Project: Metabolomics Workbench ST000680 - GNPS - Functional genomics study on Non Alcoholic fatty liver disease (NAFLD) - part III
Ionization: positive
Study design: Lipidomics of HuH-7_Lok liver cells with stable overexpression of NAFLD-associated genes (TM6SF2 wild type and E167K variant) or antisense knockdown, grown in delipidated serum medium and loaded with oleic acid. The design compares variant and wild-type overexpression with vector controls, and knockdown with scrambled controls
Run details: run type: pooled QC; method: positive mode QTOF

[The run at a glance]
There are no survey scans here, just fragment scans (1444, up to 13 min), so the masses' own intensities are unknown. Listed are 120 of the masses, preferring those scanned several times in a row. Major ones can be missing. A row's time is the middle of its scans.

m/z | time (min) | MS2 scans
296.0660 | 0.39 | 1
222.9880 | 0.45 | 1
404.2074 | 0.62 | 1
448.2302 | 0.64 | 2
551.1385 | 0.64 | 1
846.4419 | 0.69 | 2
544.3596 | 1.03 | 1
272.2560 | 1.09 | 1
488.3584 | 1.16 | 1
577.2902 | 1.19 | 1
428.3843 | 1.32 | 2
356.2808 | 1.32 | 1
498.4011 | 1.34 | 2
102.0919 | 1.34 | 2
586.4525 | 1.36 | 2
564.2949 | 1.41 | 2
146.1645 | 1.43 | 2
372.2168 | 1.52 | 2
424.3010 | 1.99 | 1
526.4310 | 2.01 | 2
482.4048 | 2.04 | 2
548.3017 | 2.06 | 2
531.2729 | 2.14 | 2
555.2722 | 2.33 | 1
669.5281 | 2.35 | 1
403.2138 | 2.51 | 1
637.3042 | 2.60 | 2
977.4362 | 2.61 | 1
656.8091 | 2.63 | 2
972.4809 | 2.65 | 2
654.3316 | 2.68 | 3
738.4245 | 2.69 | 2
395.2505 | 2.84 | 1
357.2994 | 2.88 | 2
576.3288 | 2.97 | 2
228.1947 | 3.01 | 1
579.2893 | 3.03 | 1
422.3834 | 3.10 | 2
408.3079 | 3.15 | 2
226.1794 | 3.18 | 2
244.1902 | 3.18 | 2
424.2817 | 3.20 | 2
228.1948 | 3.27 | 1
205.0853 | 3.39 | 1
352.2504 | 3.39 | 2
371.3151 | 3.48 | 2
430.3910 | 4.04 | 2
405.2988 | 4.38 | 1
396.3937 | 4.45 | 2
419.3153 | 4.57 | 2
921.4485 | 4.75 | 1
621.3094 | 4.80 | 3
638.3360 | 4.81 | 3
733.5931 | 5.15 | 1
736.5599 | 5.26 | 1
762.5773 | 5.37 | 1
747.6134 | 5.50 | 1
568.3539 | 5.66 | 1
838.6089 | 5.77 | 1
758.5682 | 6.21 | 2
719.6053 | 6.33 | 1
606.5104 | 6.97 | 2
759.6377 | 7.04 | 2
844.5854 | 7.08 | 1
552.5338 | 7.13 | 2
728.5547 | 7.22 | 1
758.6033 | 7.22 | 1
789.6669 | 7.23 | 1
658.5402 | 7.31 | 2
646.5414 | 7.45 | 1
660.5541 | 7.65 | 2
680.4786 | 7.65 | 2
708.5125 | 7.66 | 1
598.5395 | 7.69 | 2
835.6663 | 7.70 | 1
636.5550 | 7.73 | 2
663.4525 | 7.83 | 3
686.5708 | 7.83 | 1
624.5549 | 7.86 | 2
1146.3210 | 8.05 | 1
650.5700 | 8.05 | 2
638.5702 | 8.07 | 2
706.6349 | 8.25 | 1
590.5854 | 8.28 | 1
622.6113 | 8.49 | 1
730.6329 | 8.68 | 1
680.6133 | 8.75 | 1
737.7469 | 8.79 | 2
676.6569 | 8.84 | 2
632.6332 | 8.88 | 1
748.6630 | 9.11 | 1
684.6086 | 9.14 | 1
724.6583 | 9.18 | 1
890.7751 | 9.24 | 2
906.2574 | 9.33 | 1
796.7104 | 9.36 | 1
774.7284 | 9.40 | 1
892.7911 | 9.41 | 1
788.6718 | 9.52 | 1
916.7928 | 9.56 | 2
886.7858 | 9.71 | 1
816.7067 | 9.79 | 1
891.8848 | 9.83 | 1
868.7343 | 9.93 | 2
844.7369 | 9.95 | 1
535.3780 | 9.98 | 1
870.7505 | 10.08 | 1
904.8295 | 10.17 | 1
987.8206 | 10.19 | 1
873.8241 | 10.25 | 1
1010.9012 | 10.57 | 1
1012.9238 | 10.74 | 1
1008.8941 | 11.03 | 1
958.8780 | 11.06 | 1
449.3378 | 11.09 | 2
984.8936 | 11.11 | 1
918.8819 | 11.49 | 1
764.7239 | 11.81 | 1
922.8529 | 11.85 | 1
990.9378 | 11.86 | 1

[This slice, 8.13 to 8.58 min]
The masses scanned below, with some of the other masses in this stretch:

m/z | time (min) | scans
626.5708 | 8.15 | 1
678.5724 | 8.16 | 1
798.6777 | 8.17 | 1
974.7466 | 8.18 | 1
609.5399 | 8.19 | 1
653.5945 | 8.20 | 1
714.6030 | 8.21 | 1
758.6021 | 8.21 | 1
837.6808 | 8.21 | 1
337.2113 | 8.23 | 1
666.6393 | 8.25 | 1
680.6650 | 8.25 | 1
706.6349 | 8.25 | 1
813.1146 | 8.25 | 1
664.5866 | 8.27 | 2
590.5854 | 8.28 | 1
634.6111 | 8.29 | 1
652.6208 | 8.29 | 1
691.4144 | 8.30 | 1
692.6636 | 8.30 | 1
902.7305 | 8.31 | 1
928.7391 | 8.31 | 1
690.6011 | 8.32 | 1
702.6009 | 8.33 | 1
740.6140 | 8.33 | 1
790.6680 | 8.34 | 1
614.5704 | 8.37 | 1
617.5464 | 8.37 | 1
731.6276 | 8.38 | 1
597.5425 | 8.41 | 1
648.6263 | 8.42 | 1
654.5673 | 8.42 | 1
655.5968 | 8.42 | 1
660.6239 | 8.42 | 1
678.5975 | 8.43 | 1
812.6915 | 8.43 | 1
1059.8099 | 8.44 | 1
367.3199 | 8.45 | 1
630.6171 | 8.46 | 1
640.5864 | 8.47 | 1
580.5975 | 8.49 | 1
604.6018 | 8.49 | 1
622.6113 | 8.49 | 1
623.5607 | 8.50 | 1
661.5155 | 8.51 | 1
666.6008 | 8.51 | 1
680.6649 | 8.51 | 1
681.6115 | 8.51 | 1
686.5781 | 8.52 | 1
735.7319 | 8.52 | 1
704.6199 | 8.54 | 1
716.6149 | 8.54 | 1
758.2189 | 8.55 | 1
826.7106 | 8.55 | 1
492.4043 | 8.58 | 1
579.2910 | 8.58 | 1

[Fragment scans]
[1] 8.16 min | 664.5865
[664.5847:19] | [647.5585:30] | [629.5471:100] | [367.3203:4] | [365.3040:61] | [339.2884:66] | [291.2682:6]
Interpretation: [M+NH4]+ of DG 18:1_20:2, C41H74O5 (rule-based lipid annotation). Double-bond positions are not determined.
Peak formulas, by exact mass:
m/z 664.5847 C41H78NO5+ (precursor)
m/z 647.5585 C41H75O5+ loss of NH3
m/z 629.5471 C41H73O4+ loss of H2O + NH3
m/z 367.3203 C23H43O3+
m/z 365.3040 C23H41O3+
m/z 339.2884 C21H39O3+
m/z 291.2682 C20H35O+

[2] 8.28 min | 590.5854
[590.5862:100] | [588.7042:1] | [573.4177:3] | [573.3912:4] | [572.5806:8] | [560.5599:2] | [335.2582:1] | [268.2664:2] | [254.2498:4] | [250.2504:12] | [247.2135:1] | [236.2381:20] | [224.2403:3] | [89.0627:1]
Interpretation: A weak lead: Cer 39:1;O2, C39H77NO3, [M+H-H2O]+.
Peak formulas, by exact mass:
m/z 590.5862 C39H76NO2+ (precursor)
m/z 572.5806 C39H74NO+ loss of H2O
m/z 236.2381 C16H30N+

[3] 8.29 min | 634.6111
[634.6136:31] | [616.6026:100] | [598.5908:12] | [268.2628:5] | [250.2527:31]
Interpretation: Ion C41H80NO3+, likely [M+H]+ of C41H79NO3; structure open. Likely class: Sphingolipids.
Peak formulas, by exact mass:
m/z 634.6136 C41H80NO3+ (precursor)
m/z 616.6026 C41H78NO2+ loss of H2O
m/z 598.5908 C41H76NO+ loss of 2 H2O
m/z 268.2628 C17H34NO+
m/z 250.2527 C17H32N+

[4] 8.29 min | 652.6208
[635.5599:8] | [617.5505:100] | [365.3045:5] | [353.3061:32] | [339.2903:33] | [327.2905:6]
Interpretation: Tentative composition C41H82NO4+. This scan alone may not settle the call. Much of the strong signal is not assigned to this ion.

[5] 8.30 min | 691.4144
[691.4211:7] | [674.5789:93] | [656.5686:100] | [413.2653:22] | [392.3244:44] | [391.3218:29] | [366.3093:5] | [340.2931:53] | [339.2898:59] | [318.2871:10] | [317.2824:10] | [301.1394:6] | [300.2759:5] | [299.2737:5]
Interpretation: Tentative composition C40H60NaO8+. This scan alone may not settle the call.

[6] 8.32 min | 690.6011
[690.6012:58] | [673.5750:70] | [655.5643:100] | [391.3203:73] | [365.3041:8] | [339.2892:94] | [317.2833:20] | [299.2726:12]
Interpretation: The fragments point to diacylglycerol: DG 18:1_22:3, C43H76O5, [M+NH4]+.
Peak formulas, by exact mass:
m/z 690.6012 C43H80NO5+ (precursor)
m/z 673.5750 C43H77O5+ loss of NH3
m/z 655.5643 C43H75O4+ loss of H2O + NH3
m/z 391.3203 C25H43O3+
m/z 365.3041 C23H41O3+
m/z 339.2892 C21H39O3+
m/z 317.2833 C22H37O+
m/z 299.2726 C22H35+

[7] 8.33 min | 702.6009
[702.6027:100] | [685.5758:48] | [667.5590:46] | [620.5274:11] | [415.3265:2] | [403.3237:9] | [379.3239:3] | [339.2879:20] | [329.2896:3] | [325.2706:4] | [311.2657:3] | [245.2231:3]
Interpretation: Tentative composition C42H81NNaO5+. Another ion of the same compound would help confirm this.
Peak formulas, by exact mass:
m/z 702.6027 C42H81NNaO5+ (precursor)
m/z 685.5758 C42H78NaO5+ loss of NH3
m/z 325.2706 C18H38NaO3+

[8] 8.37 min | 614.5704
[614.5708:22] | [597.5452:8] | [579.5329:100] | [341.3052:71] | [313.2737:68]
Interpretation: diacylglycerol; DG 16:0_18:0; C37H72O5; [M+NH4]+. The spectrum gives chain length, not branching or attachment site.
Peak formulas, by exact mass:
m/z 614.5708 C37H76NO5+ (precursor)
m/z 597.5452 C37H73O5+ loss of NH3
m/z 579.5329 C37H71O4+ loss of H2O + NH3
m/z 341.3052 C21H41O3+
m/z 313.2737 C19H37O3+

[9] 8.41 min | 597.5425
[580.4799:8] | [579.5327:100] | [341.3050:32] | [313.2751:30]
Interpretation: Elutes with scan 8, and the two masses fit one molecule, C37H72O5, as [M+NH4]+ there and [M+H]+ here. So this ion is probably C37H73O5+.
Peak formulas, by exact mass:
m/z 579.5327 C37H71O4+ loss of H2O
m/z 341.3050 C21H41O3+
m/z 313.2751 C19H37O3+

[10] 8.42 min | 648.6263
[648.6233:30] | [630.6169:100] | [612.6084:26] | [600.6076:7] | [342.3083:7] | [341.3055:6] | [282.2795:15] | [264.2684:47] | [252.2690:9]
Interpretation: Lipid: Cer 18:1;O2/24:1 (C42H81NO3, [M+H]+). Double-bond positions are not determined.
Peak formulas, by exact mass:
m/z 648.6233 C42H82NO3+ (precursor)
m/z 630.6169 C42H80NO2+ loss of H2O
m/z 612.6084 C42H78NO+ loss of 2 H2O
m/z 600.6076 C41H78NO+ loss of CH4O2
m/z 341.3055 C21H41O3+
m/z 282.2795 C18H36NO+
m/z 264.2684 C18H34N+
m/z 252.2690 C17H34N+

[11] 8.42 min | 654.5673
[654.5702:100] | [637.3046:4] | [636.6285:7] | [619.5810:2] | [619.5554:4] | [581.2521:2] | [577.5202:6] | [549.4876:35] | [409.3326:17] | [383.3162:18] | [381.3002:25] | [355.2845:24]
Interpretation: Ion C39H76NO6+, likely [M+NH4]+ of C39H72O6; structure open. Likely class: Glycerolipids. This scan alone may not settle the call.
Peak formulas, by exact mass:
m/z 654.5702 C39H76NO6+ (precursor)
m/z 619.5554 C39H73NO4+•
m/z 577.5202 C37H69O4+ loss of C2H7NO2
m/z 549.4876 C35H65O4+
m/z 409.3326 C25H45O4+
m/z 383.3162 C23H43O4+
m/z 381.3002 C23H41O4+
m/z 355.2845 C21H39O4+

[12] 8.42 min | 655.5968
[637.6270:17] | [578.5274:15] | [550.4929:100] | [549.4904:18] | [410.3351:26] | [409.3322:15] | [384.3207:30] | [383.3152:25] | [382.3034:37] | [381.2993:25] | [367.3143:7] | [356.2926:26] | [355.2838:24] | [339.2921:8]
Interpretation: Tentative composition C39H79N2O5+. Another ion of the same compound would help confirm this.
Peak formulas, by exact mass:
m/z 383.3152 C23H43O4+
m/z 355.2838 C21H39O4+

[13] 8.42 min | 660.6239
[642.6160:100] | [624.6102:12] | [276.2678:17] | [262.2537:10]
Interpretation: Ion C43H82NO3+, likely [M+H]+ of C43H81NO3; structure open. Likely class: Sphingolipids.
Peak formulas, by exact mass:
m/z 642.6160 C43H80NO2+ loss of H2O
m/z 624.6102 C43H78NO+ loss of 2 H2O
m/z 276.2678 C19H34N+
m/z 262.2537 C18H32N+

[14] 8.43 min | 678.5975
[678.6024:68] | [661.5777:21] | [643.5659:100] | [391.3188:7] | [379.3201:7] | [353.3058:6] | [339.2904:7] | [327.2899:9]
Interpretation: Ion C42H80NO5+, likely [M+NH4]+ of C42H76O5; structure open. Likely class: Glycerolipids.
Peak formulas, by exact mass:
m/z 678.6024 C42H80NO5+ (precursor)
m/z 661.5777 C42H77O5+ loss of NH3
m/z 643.5659 C42H75O4+ loss of H2O + NH3
m/z 391.3188 C25H43O3+
m/z 379.3201 C24H43O3+
m/z 353.3058 C22H41O3+
m/z 339.2904 C21H39O3+
m/z 327.2899 C20H39O3+

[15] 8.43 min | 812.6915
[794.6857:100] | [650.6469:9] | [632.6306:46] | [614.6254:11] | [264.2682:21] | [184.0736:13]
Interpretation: Ion C48H94NO8+, likely [M+H]+ of C48H93NO8; structure open. Likely class: Sphingolipids.
Peak formulas, by exact mass:
m/z 794.6857 C48H92NO7+ loss of H2O
m/z 650.6469 C42H84NO3+
m/z 632.6306 C42H82NO2+
m/z 614.6254 C42H80NO+
m/z 264.2682 C18H34N+

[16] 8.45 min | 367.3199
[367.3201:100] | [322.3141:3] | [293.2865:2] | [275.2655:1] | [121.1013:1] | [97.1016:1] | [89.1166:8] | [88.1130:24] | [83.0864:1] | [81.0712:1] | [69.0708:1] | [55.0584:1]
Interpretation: Low-mass fragments fit 121.1013 C9H13+, 97.1016 C7H13+, 88.1130 C5H14N+, 69.0708 C5H9+.

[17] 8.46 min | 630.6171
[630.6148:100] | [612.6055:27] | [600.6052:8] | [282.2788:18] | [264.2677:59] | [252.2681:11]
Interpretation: Appears at about the same time as scan 10, and the two masses fit one molecule, C42H81NO3, as [M+H]+ there and [M+H-H2O]+ here. The ion is then C42H80NO2+.
Peak formulas, by exact mass:
m/z 630.6148 C42H80NO2+ (precursor)
m/z 612.6055 C42H78NO+ loss of H2O
m/z 600.6052 C41H78NO+ loss of CH2O
m/z 282.2788 C18H36NO+
m/z 264.2677 C18H34N+
m/z 252.2681 C17H34N+

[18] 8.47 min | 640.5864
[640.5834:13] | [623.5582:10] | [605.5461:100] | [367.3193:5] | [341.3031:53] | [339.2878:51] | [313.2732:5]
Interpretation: diacylglycerol; DG 18:0_18:1; C39H74O5; [M+NH4]+.
Peak formulas, by exact mass:
m/z 640.5834 C39H78NO5+ (precursor)
m/z 623.5582 C39H75O5+ loss of NH3
m/z 605.5461 C39H73O4+ loss of H2O + NH3
m/z 367.3193 C23H43O3+
m/z 341.3031 C21H41O3+
m/z 339.2878 C21H39O3+
m/z 313.2732 C19H37O3+

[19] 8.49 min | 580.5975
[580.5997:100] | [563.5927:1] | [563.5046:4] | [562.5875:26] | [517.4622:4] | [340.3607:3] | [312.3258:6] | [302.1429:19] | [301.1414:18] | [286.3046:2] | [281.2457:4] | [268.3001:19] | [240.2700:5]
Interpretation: Tentative composition C38H78NO2+. This scan alone may not settle the call.

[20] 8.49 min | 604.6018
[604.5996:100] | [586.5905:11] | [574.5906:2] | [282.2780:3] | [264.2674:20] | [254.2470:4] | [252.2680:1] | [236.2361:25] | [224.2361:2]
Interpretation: Composition C40H78NO2+; not identified further.
Peak formulas, by exact mass:
m/z 604.5996 C40H78NO2+ (precursor)
m/z 586.5905 C40H76NO+ loss of H2O
m/z 574.5906 C39H76NO+ loss of CH2O
m/z 282.2780 C18H36NO+
m/z 264.2674 C18H34N+
m/z 254.2470 C16H32NO+
m/z 252.2680 C17H34N+
m/z 236.2361 C16H30N+
m/z 224.2361 C15H30N+

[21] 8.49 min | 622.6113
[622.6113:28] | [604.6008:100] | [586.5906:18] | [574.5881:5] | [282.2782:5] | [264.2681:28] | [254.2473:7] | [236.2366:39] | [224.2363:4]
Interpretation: A weak lead: Cer 40:1;O2, C40H79NO3, [M+H]+.
Peak formulas, by exact mass:
m/z 622.6113 C40H80NO3+ (precursor)
m/z 604.6008 C40H78NO2+ loss of H2O
m/z 586.5906 C40H76NO+ loss of 2 H2O
m/z 574.5881 C39H76NO+ loss of CH4O2
m/z 282.2782 C18H36NO+
m/z 264.2681 C18H34N+
m/z 254.2473 C16H32NO+
m/z 236.2366 C16H30N+
m/z 224.2363 C15H30N+

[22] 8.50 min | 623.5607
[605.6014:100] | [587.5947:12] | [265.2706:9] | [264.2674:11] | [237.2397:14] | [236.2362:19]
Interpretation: Comes out with scan 18, and together they fit one molecule, C39H74O5, as [M+NH4]+ there and [M+H]+ here. The ion is then C39H75O5+.

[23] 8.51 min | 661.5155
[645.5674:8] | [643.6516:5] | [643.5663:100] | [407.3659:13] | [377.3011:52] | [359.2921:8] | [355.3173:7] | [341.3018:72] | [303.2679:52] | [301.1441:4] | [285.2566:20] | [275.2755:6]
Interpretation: Comes out with scan 18, and the two masses fit one molecule, C39H74O5, as [M+NH4]+ there and [M+K]+ here. So this ion is probably C39H74KO5+.

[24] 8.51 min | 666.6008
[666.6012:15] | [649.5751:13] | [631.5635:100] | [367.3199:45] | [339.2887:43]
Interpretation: [M+NH4]+ of DG 18:1_20:1, C41H76O5 (rule-based lipid annotation).
Peak formulas, by exact mass:
m/z 666.6012 C41H80NO5+ (precursor)
m/z 649.5751 C41H77O5+ loss of NH3
m/z 631.5635 C41H75O4+ loss of H2O + NH3
m/z 367.3199 C23H43O3+
m/z 339.2887 C21H39O3+

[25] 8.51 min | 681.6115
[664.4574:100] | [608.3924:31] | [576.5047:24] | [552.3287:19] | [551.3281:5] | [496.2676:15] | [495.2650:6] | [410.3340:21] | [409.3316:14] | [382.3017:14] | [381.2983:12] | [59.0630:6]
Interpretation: Composition C41H81N2O5+; not identified further. Another ion of the same compound would help confirm this. Much of the strong signal is not assigned to this ion.

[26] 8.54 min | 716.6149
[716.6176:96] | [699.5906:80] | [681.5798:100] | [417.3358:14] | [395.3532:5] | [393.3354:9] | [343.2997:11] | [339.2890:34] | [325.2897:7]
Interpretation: diacylglycerol; DG 18:1_24:4; C45H78O5; [M+NH4]+.
Peak formulas, by exact mass:
m/z 716.6176 C45H82NO5+ (precursor)
m/z 699.5906 C45H79O5+ loss of NH3
m/z 681.5798 C45H77O4+ loss of H2O + NH3
m/z 417.3358 C27H45O3+
m/z 395.3532 C25H47O3+
m/z 393.3354 C25H45O3+
m/z 343.2997 C24H39O+
m/z 339.2890 C21H39O3+
m/z 325.2897 C24H37+

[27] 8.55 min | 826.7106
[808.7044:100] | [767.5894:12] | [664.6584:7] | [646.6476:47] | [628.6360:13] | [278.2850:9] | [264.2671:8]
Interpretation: Ion C49H96NO8+, likely [M+H]+ of C49H95NO8; structure open. Likely class: Sphingolipids.
Peak formulas, by exact mass:
m/z 808.7044 C49H94NO7+ loss of H2O
m/z 664.6584 C43H86NO3+
m/z 646.6476 C43H84NO2+
m/z 628.6360 C43H82NO+
m/z 278.2850 C19H36N+
m/z 264.2671 C18H34N+

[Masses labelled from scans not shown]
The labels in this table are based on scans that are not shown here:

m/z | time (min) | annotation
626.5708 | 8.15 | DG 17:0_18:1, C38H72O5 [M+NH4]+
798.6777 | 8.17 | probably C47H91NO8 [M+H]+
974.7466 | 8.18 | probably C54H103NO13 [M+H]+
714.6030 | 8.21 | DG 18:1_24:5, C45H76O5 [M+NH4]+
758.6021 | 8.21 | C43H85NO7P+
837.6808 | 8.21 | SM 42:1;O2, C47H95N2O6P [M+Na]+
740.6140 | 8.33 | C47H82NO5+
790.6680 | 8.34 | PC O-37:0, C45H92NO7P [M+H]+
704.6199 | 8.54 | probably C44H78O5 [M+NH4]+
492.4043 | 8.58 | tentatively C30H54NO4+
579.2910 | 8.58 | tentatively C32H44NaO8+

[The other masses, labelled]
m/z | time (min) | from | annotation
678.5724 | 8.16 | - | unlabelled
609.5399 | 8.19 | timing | probably [M+H]+ of the molecule that gives 626.5708 (DG 17:0_18:1)
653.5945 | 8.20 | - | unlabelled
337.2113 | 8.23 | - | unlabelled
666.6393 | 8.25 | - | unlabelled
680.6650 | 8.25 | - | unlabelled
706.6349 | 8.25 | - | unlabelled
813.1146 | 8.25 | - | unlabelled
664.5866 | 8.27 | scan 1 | DG 18:1_20:2, C41H74O5 [M+NH4]+
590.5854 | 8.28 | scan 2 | tentatively Cer 39:1;O2, C39H77NO3 [M+H-H2O]+
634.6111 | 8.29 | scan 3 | probably C41H79NO3 [M+H]+
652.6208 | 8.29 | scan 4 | tentatively C41H82NO4+ (the spectrum may be mixed)
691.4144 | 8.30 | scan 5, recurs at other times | tentatively C40H60NaO8+ (perhaps background, or a peak's tail)
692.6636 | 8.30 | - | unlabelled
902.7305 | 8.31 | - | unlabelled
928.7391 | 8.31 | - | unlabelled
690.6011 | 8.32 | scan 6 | DG 18:1_22:3, C43H76O5 [M+NH4]+
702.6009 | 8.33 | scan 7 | tentatively C42H81NNaO5+
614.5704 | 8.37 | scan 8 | DG 16:0_18:0, C37H72O5 [M+NH4]+
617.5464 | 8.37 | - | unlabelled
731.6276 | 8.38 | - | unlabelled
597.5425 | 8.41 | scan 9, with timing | probably [M+H]+ of the molecule that gives 614.5704 (DG 16:0_18:0)
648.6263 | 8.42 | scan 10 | Cer 18:1;O2/24:1, C42H81NO3 [M+H]+
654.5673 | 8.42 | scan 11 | probably C39H72O6 [M+NH4]+
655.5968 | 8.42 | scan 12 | tentatively C39H79N2O5+
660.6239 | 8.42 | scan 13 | probably C43H81NO3 [M+H]+
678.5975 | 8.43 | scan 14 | probably C42H76O5 [M+NH4]+
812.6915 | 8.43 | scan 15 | probably C48H93NO8 [M+H]+
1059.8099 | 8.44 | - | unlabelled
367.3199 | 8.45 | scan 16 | unlabelled
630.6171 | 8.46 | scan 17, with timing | probably [M+H-H2O]+ of the molecule that gives 648.6263 (Cer 18:1;O2/24:1)
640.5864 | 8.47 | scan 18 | DG 18:0_18:1, C39H74O5 [M+NH4]+
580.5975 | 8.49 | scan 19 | tentatively C38H78NO2+
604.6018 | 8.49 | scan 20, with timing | probably [M+H-H2O]+ of the molecule that gives 622.6113 (tentatively Cer 40:1;O2)
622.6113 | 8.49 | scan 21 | tentatively Cer 40:1;O2, C40H79NO3 [M+H]+
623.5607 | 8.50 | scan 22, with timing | probably [M+H]+ of the molecule that gives 640.5864 (DG 18:0_18:1)
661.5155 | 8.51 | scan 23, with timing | probably [M+K]+ of the molecule that gives 640.5864 (DG 18:0_18:1)
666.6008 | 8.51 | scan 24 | DG 18:1_20:1, C41H76O5 [M+NH4]+
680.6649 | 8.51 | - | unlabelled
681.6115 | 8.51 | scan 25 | probably C41H81N2O5+ (the spectrum may be mixed)
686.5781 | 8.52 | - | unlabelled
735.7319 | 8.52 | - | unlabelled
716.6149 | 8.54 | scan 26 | DG 18:1_24:4, C45H78O5 [M+NH4]+
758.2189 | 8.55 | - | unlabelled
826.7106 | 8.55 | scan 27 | probably C49H95NO8 [M+H]+

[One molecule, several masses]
- At 8.15 min, 2 masses probably come from one molecule, DG 17:0_18:1 (C38H72O5): 626.5708 [M+NH4]+ and 609.5399 [M+H]+.
- At 8.37 min, 2 masses probably come from one molecule, DG 16:0_18:0 (C37H72O5): 614.5704 [M+NH4]+ and 597.5425 [M+H]+.
- At 8.42 min, 2 masses probably come from one molecule, Cer 18:1;O2/24:1 (C42H81NO3): 648.6263 [M+H]+ and 630.6171 [M+H-H2O]+.
- At 8.47 min, 3 masses probably come from one molecule, DG 18:0_18:1 (C39H74O5): 640.5864 [M+NH4]+, 623.5607 [M+H]+ and 661.5155 [M+K]+.
- At 8.49 min, 2 masses probably come from one molecule, tentatively Cer 40:1;O2 (C40H79NO3): 622.6113 [M+H]+ and 604.6018 [M+H-H2O]+.